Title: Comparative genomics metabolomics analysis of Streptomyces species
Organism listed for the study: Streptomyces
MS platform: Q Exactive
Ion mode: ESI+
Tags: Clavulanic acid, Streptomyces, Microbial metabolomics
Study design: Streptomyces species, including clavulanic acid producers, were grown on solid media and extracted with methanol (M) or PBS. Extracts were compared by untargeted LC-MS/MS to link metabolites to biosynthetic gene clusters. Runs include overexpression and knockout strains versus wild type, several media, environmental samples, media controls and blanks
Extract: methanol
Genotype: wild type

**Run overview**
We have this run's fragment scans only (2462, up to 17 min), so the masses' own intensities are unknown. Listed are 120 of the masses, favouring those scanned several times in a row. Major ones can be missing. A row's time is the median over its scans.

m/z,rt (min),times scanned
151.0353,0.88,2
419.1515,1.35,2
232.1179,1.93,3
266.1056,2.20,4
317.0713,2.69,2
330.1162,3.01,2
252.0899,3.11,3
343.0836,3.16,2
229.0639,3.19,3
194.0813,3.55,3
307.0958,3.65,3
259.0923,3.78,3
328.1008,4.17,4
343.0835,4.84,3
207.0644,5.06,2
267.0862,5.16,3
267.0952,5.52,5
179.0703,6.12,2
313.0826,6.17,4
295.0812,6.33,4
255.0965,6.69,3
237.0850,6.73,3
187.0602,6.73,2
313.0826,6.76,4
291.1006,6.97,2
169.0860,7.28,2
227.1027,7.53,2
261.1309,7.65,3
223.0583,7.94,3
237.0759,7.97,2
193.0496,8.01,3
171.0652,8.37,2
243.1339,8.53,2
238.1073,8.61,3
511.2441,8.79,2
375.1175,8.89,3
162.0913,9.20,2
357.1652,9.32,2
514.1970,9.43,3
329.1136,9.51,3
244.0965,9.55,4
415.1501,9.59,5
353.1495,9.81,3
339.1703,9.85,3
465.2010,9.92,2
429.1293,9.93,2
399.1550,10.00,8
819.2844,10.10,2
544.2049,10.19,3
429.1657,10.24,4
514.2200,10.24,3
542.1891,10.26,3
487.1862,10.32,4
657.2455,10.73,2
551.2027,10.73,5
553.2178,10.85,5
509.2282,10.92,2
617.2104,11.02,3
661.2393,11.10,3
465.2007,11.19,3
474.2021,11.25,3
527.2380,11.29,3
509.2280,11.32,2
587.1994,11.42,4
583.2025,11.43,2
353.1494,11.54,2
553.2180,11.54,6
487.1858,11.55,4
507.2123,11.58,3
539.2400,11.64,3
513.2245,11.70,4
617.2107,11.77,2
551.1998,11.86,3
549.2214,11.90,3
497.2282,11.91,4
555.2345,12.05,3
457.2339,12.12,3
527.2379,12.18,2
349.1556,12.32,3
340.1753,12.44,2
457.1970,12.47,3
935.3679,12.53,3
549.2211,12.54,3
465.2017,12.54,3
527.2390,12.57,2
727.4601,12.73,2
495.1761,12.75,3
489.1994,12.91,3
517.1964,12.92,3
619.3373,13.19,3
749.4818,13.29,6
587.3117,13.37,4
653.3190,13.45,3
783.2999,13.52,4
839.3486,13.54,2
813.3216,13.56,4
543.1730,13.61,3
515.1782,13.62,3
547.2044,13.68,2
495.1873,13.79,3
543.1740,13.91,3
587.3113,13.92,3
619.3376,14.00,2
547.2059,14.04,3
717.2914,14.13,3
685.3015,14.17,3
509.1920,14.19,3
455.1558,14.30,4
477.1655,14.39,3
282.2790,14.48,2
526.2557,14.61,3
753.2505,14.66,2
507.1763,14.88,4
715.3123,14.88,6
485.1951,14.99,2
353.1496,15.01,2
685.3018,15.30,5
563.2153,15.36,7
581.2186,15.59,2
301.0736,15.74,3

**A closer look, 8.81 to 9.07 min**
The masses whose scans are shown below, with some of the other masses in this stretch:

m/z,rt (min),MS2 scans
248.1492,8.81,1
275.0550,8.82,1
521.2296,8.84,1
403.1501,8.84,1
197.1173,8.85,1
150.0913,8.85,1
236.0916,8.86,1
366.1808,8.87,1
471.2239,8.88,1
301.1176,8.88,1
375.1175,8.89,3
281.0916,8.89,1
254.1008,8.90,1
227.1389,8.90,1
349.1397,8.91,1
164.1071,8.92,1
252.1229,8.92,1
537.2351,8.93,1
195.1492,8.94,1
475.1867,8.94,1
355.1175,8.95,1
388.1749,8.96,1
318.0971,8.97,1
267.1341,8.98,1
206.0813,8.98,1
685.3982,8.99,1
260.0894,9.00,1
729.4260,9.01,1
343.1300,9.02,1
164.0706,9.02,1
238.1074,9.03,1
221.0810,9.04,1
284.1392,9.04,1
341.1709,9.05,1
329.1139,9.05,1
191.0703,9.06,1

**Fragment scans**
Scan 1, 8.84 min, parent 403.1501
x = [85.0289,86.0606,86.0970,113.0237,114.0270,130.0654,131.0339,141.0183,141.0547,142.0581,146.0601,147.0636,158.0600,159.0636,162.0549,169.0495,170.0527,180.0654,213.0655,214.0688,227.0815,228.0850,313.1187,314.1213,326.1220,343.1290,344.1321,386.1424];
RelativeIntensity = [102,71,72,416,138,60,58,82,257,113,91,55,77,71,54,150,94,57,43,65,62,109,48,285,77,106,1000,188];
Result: Mass differences fit C2H4O2 to 343.1290. Fragments with one fitting formula: 158.0600 C10H8NO+, 146.0601 C9H8NO+, 141.0547 C7H9O3+, 141.0183 C6H5O4+, 131.0339 C5H7O4+, 130.0654 C9H8N+, 113.0237 C5H5O3+, 86.0970 C5H12N+, 86.0606 C4H8NO+, 85.0289 C4H5O2+.

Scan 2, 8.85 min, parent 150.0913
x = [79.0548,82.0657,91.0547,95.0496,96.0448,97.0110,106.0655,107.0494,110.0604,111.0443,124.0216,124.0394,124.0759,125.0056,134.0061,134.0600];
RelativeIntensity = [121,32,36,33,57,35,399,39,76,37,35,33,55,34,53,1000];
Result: The ion is C9H12NO+. Estimated probability 1.00.
Peaks:
- 134.0600 C8H8NO+ (loss of CH4)
- 124.0759 C7H10NO+ (loss of C2H2)
- 110.0604 C6H8NO+ (loss of C3H4)
- 106.0655 C7H8N+ (loss of C2H4O)
- 96.0448 C5H6NO+ (loss of C4H6)
- 79.0548 C6H7+ (loss of C3H5NO)

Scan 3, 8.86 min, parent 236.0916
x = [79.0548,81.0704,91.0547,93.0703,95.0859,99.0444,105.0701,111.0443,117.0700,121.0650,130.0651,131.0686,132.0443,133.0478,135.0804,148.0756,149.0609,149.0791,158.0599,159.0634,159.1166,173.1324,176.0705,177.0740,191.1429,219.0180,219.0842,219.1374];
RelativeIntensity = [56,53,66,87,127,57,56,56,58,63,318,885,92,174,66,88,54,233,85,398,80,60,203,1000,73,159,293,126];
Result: The ion is C12H14NO4+. Another ion of the same compound would help confirm this. Much of the strong signal is not assigned to this ion.

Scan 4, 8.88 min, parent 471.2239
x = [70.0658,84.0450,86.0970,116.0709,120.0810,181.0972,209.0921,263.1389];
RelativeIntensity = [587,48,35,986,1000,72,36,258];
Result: Ion C24H31N4O6+, likely [M+H]+ of C24H30N4O6; structure open. Estimated probability 0.95.
Peaks:
- 263.1389 C14H19N2O3+
- 181.0972 C9H13N2O2+
- 120.0810 C8H10N+
- 116.0709 C5H10NO2+
- 84.0450 C4H6NO+
- 70.0658 C4H8N+
Ranked candidates:
- O=C1CCC(C(=O)N2CCCC2C(=O)NC(Cc2ccccc2)C(=O)N2CCCC2C(=O)O)N1 as [M+H]+ (in silico): 7%
- O=C1CCC(C(=O)N2CCCC2C(=O)N2CCCC2C(=O)NC(Cc2ccccc2)C(=O)O)N1 as [M+H]+ (in silico): 5%
- NC(CCC(=O)O)C(=O)N1CCCC1C(=O)NC(Cc1ccccc1)C(=O)N1CCCC1C(=O)O as [M+H-H2O]+ (in silico): 3%
- not listed: 85%

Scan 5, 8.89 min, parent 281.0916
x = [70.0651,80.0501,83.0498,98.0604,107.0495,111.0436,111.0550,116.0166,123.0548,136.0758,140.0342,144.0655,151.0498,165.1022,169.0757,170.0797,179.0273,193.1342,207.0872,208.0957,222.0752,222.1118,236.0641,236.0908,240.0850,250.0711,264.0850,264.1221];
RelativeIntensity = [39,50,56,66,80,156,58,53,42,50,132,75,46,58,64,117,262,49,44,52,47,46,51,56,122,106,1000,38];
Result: Fragments with one fitting formula: 144.0655 C6H10NO3+, 136.0758 C8H10NO+, 107.0495 C7H7O+, 98.0604 C5H8NO+, 83.0498 C5H7O+, 80.0501 C5H6N+.

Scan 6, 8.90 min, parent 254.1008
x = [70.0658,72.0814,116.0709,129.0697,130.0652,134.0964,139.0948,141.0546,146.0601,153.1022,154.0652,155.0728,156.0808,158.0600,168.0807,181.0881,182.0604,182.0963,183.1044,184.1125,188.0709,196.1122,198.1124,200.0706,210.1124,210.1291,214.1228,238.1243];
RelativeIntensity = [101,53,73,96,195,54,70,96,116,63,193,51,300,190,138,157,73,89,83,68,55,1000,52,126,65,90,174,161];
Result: Mass differences fit 3 H2O to 200.0706. Fragments with one fitting formula: 156.0808 C11H10N+, 146.0601 C9H8NO+, 141.0546 C7H9O3+, 134.0964 C9H12N+, 130.0652 C9H8N+, 116.0709 C5H10NO2+. Commonly read as 130.0652 (indole methylene), though other structures fit.

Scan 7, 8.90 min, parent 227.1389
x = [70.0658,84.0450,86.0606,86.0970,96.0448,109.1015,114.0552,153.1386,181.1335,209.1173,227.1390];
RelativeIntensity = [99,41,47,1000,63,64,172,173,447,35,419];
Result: Ion C11H19N2O3+, likely [M+H]+ of C11H18N2O3; structure open. Estimated probability 0.94. Likely class: Carboxylic acids and derivatives.
Peaks:
- 227.1390 precursor
- 181.1335 C10H17N2O+ (loss of CH2O2)
- 153.1386 C9H17N2+ (loss of C2H2O3)
- 114.0552 C5H8NO2+
- 109.1015 C8H13+
- 96.0448 C5H6NO+
- 86.0970 C5H12N+
- 86.0606 C4H8NO+
- 84.0450 C4H6NO+
- 70.0658 C4H8N+
Ranked candidates for C11H18N2O3 [M+H]+:
- CC(C)CC1NC(=O)C2C(O)CCN2C1=O: 27%
- cyclo(L-Leu-L-4-Hyp), CC(C)CC1NC(=O)C2CC(O)CN2C1=O: 12%
- cyclo(2-Hydroxy-Pro-Leu), CC(C)CC1NC(=O)C2(O)CCCN2C1=O: 9%
- CCC(C)C1NC(=O)C2C(O)CCN2C1=O: 6%
- CC(C)CC1N=C(O)C2CCC(O)N2C1=O: 6%
- not listed: 40%

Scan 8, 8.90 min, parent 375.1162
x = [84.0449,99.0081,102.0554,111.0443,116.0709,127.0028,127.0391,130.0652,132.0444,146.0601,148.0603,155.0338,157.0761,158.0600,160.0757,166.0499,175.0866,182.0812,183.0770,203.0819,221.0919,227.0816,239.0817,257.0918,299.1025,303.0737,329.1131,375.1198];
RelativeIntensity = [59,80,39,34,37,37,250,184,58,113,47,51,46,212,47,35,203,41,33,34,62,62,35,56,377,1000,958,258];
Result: Fragments with one fitting formula: 158.0600 C10H8NO+, 146.0601 C9H8NO+, 132.0444 C8H6NO+, 130.0652 C9H8N+, 127.0391 C6H7O3+, 99.0081 C4H3O3+, 84.0449 C4H6NO+. Commonly read as 130.0652 (indole methylene), though other structures fit.

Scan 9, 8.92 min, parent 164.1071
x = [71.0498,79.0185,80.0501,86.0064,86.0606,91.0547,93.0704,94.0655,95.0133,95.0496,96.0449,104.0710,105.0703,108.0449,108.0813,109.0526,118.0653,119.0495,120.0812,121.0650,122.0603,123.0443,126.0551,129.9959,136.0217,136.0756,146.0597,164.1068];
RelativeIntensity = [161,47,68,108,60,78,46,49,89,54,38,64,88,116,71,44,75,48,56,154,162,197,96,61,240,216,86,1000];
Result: Ion formula probably C10H14NO+. Estimated probability 0.60.
Peaks:
- 164.1068 precursor
- 136.0756 C8H10NO+ (loss of C2H4)
- 122.0603 C7H8NO+ (loss of C3H6)
- 121.0650 C8H9O+ (loss of C2H5N)
- 120.0812 C8H10N+ (loss of C2H4O)
- 119.0495 C8H7O+ (loss of C2H7N)
- 118.0653 C8H8N+ (loss of C2H6O)
- 109.0526 C6H7NO+•
- 108.0813 C7H10N+ (loss of C3H4O)
- 108.0449 C6H6NO+ (loss of C4H8)
- 105.0703 C8H9+ (loss of C2H5NO)
- 96.0449 C5H6NO+ (loss of C5H8)
- 95.0496 C6H7O+ (loss of C4H7N)
- 94.0655 C6H8N+ (loss of C4H6O)
- 93.0704 C7H9+ (loss of C3H5NO)
- 91.0547 C7H7+ (loss of C3H7NO)
- 86.0606 C4H8NO+ (loss of C6H6)
- 80.0501 C5H6N+ (loss of C5H8O)
- 79.0185 C5H3O+ (loss of C5H11N)
- 71.0498 C4H7O+ (loss of C6H7N)

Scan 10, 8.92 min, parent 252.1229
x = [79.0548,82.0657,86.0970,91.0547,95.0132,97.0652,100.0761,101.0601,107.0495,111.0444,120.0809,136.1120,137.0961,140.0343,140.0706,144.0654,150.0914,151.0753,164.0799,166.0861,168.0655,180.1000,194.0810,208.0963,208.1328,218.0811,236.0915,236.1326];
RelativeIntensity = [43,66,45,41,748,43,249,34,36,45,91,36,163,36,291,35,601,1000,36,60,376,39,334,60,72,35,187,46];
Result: The ion is C13H18NO4+. Estimated probability 0.97.
Peaks:
- 236.0915 C12H14NO4+ (loss of CH4)
- 208.1328 C12H18NO2+ (loss of CO2)
- 194.0810 C10H12NO3+ (loss of C3H6O)
- 168.0655 C8H10NO3+ (loss of C5H8O)
- 166.0861 C9H12NO2+ (loss of C4H6O2)
- 151.0753 C9H11O2+
- 150.0914 C9H12NO+
- 140.0706 C7H10NO2+
- 137.0961 C9H13O+
- 120.0809 C8H10N+
- 111.0444 C6H7O2+
- 100.0761 C5H10NO+
- 97.0652 C6H9O+
- 95.0132 C5H3O2+
- 91.0547 C7H7+
- 86.0970 C5H12N+
- 82.0657 C5H8N+
- 79.0548 C6H7+

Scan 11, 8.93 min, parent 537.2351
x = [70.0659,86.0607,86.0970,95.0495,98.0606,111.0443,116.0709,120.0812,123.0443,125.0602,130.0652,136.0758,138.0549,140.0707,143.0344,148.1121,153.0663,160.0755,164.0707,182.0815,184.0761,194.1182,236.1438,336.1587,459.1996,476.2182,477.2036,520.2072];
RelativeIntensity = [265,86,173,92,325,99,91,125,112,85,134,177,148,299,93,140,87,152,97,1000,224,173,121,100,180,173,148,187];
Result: Fragments with one fitting formula: 153.0663 C7H9N2O2+, 148.1121 C10H14N+, 143.0344 C6H7O4+, 140.0707 C7H10NO2+, 138.0549 C7H8NO2+, 136.0758 C8H10NO+, 130.0652 C9H8N+, 125.0602 C7H9O2+, 123.0443 C7H7O2+, 120.0812 C8H10N+, 116.0709 C5H10NO2+, 111.0443 C6H7O2+, 98.0606 C5H8NO+, 95.0495 C6H7O+, 86.0970 C5H12N+. Commonly read as 136.0758 (tyrosine immonium), though other structures fit.

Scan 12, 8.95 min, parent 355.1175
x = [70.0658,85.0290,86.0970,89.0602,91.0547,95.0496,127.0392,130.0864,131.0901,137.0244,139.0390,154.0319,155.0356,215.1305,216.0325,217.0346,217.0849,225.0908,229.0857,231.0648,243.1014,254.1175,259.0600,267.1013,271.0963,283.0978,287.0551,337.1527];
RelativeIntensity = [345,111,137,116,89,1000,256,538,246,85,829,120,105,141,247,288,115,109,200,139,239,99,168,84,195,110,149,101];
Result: Mass differences fit C5H8 to 287.0551. Fragments with one fitting formula: 139.0390 C7H7O3+, 130.0864 C6H12NO2+, 127.0392 C6H7O3+, 95.0496 C6H7O+, 91.0547 C7H7+, 89.0602 C4H9O2+, 86.0970 C5H12N+, 85.0290 C4H5O2+.

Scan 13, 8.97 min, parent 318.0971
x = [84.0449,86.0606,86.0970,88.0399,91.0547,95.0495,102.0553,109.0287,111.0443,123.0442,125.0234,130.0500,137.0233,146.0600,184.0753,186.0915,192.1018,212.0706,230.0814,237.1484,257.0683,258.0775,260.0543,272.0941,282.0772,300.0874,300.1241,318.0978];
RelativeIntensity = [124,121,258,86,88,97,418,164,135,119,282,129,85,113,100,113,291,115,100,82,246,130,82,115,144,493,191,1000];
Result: The ion is C16H16NO6+. Estimated probability 0.99.
Peaks:
- 318.0978 precursor
- 300.0874 C16H14NO5+ (loss of H2O)
- 282.0772 C16H12NO4+ (loss of 2 H2O)
- 258.0775 C14H12NO4+ (loss of C2H4O2)
- 257.0683 C14H11NO4+•
- 230.0814 C13H12NO3+ (loss of C3H4O3)
- 212.0706 C13H10NO2+
- 186.0915 C12H12NO+
- 184.0753 C12H10NO+
- 146.0600 C9H8NO+
- 137.0233 C7H5O3+
- 130.0500 C5H8NO3+
- 125.0234 C6H5O3+
- 123.0442 C7H7O2+
- 111.0443 C6H7O2+
- 109.0287 C6H5O2+
- 102.0553 C4H8NO2+
- 95.0495 C6H7O+
- 91.0547 C7H7+
- 88.0399 C3H6NO2+
- 86.0606 C4H8NO+
- 84.0449 C4H6NO+

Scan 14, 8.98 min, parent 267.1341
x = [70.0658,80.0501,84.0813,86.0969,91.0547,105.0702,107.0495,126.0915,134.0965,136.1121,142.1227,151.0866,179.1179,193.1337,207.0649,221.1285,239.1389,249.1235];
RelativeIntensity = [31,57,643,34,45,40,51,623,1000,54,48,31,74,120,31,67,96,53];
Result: Ion C13H19N2O4+, likely [M+H]+ of C13H18N2O4; structure open. Estimated probability 0.85.
Peaks:
- 249.1235 C13H17N2O3+ (loss of H2O)
- 239.1389 C12H19N2O3+ (loss of CO)
- 221.1285 C12H17N2O2+ (loss of CH2O2)
- 193.1337 C11H17N2O+ (loss of C2H2O3)
- 179.1179 C10H15N2O+ (loss of C3H4O3)
- 142.1227 C8H16NO+
- 136.1121 C9H14N+
- 134.0965 C9H12N+
- 126.0915 C7H12NO+
- 107.0495 C7H7O+
- 105.0702 C8H9+
- 91.0547 C7H7+
- 84.0813 C5H10N+
- 80.0501 C5H6N+
Ranked candidates for C13H18N2O4 [M+H]+:
- CC(=O)NC(CCCCn1cccc1C=O)C(=O)O (in silico): 15%
- not listed: 85%

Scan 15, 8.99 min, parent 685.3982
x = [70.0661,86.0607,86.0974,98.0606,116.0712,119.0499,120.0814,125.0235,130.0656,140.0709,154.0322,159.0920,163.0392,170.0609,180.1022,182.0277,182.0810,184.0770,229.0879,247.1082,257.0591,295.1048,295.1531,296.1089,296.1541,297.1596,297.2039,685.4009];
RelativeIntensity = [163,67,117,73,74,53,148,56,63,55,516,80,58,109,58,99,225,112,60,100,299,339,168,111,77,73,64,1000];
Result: Fragments with one fitting formula: 159.0920 C10H11N2+, 140.0709 C7H10NO2+, 130.0656 C9H8N+, 125.0235 C6H5O3+, 120.0814 C8H10N+, 116.0712 C5H10NO2+, 98.0606 C5H8NO+, 86.0607 C4H8NO+. Commonly read as 159.0920 (tryptophan immonium), 120.0814 (phenylalanine immonium), though other structures fit.

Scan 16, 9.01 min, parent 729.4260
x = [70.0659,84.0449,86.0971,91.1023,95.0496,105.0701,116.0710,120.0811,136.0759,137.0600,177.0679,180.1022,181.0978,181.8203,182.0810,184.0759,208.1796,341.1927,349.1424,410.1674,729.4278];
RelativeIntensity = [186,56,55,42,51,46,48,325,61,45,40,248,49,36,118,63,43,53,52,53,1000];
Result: Fragments with one fitting formula: 137.0600 C8H9O2+, 136.0759 C8H10NO+, 120.0811 C8H10N+, 116.0710 C5H10NO2+, 105.0701 C8H9+, 95.0496 C6H7O+, 84.0449 C4H6NO+. Commonly read as 136.0759 (tyrosine immonium), 120.0811 (phenylalanine immonium), 84.0449 (glutamate or glutamine fragment), though other structures fit.

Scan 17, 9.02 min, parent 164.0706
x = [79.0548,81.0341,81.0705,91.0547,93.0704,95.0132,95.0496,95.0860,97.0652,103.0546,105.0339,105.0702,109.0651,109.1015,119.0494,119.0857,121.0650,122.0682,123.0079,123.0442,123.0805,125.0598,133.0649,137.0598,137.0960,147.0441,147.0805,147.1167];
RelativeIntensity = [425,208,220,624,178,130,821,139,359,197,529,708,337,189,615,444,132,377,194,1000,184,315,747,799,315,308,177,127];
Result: The ion is C9H10NO2+. Estimated probability 1.00.
Peaks:
- 147.0441 C9H7O2+ (loss of NH3)
- 137.0598 C8H9O2+ (loss of HCN)
- 125.0598 C7H9O2+ (loss of C2HN)
- 123.0442 C7H7O2+ (loss of C2H3N)
- 121.0650 C8H9O+ (loss of HNCO)
- 119.0494 C8H7O+ (loss of CH3NO)
- 109.0651 C7H9O+ (loss of C2HNO)
- 105.0702 C8H9+ (loss of CHNO2)
- 105.0339 C7H5O+ (loss of C2H5NO)
- 103.0546 C8H7+ (loss of CH3NO2)
- 97.0652 C6H9O+ (loss of C3HNO)
- 95.0496 C6H7O+ (loss of C3H3NO)
- 95.0132 C5H3O2+ (loss of C4H7N)
- 93.0704 C7H9+ (loss of C2HNO2)
- 91.0547 C7H7+ (loss of C2H3NO2)
- 81.0705 C6H9+ (loss of C3HNO2)
- 81.0341 C5H5O+ (loss of C4H5NO)
- 79.0548 C6H7+ (loss of C3H3NO2)

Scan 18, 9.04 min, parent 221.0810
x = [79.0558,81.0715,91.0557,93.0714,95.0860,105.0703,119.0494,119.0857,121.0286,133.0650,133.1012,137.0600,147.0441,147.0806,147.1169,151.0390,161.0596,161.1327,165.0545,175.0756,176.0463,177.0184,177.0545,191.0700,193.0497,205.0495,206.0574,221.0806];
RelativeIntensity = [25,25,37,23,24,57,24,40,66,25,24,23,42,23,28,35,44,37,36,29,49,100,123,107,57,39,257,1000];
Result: The ion is C12H13O4+. Estimated probability 0.99.
Peaks:
- 221.0806 precursor
- 206.0574 C11H10O4+•
- 205.0495 C11H9O4+ (loss of CH4)
- 193.0497 C10H9O4+ (loss of C2H4)
- 191.0700 C11H11O3+ (loss of CH2O)
- 177.0545 C10H9O3+ (loss of C2H4O)
- 177.0184 C9H5O4+ (loss of C3H8)
- 176.0463 C10H8O3+•
- 175.0756 C11H11O2+ (loss of CH2O2)
- 165.0545 C9H9O3+ (loss of C3H4O)
- 161.0596 C10H9O2+ (loss of C2H4O2)
- 151.0390 C8H7O3+ (loss of C4H6O)
- 147.0806 C10H11O+ (loss of C2H2O3)
- 147.0441 C9H7O2+ (loss of C3H6O2)
- 137.0600 C8H9O2+ (loss of C4H4O2)
- 133.1012 C10H13+ (loss of C2O4)
- 133.0650 C9H9O+ (loss of C3H4O3)
- 121.0286 C7H5O2+
- 119.0857 C9H11+
- 119.0494 C8H7O+
- 105.0703 C8H9+

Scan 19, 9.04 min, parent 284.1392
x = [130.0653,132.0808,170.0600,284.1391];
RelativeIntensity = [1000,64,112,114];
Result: cyclo(L-Trp-L-Pro), C16H17N3O2, [M+H]+, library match (level 2). SMILES c1[nH]c2ccccc2c1CC1NC(=O)C2CCCN2C1=O.
Peaks:
- 284.1391 precursor
- 170.0600 C11H8NO+
- 132.0808 C9H10N+ (piece *Cc1c[nH]c2ccccc12)
- 130.0653 C9H8N+ indolylmethyl (quinolinium)

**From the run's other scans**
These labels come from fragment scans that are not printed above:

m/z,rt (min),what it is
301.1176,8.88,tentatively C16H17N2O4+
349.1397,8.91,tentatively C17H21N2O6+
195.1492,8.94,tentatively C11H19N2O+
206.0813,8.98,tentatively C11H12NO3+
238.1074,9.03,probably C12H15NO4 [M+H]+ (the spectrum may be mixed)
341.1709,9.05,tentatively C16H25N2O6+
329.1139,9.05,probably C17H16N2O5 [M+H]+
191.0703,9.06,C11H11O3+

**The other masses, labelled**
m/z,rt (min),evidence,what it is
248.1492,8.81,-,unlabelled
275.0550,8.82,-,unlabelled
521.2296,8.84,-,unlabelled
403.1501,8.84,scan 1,unlabelled
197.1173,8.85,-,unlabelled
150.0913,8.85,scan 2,C9H12NO+
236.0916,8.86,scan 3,probably C12H14NO4+ (the spectrum may be mixed)
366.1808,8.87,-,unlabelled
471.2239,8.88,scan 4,probably C24H30N4O6 [M+H]+
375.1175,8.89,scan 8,unlabelled
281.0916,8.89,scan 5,unlabelled
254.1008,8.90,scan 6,unlabelled
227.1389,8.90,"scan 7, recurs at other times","probably C11H18N2O3 [M+H]+ (perhaps background, or a peak's tail)"
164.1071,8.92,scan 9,tentatively C10H14NO+
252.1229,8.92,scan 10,C13H18NO4+
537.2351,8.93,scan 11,unlabelled
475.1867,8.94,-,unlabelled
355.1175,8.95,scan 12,unlabelled
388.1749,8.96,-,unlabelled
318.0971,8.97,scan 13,C16H16NO6+
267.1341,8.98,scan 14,probably C13H18N2O4 [M+H]+
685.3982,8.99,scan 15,unlabelled
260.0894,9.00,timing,probably [M+Na]+ of the molecule that gives 238.1074 (C12H15NO4)
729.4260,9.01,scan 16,unlabelled
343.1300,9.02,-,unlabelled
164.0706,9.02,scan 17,C9H10NO2+
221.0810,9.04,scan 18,C12H13O4+
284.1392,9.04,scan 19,"putatively cyclo(L-Trp-L-Pro), C16H17N3O2 [M+H]+"

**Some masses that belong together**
- At 9.03 min, 2 masses probably come from one molecule, C12H15NO4: 238.1074 [M+H]+ and 260.0894 [M+Na]+.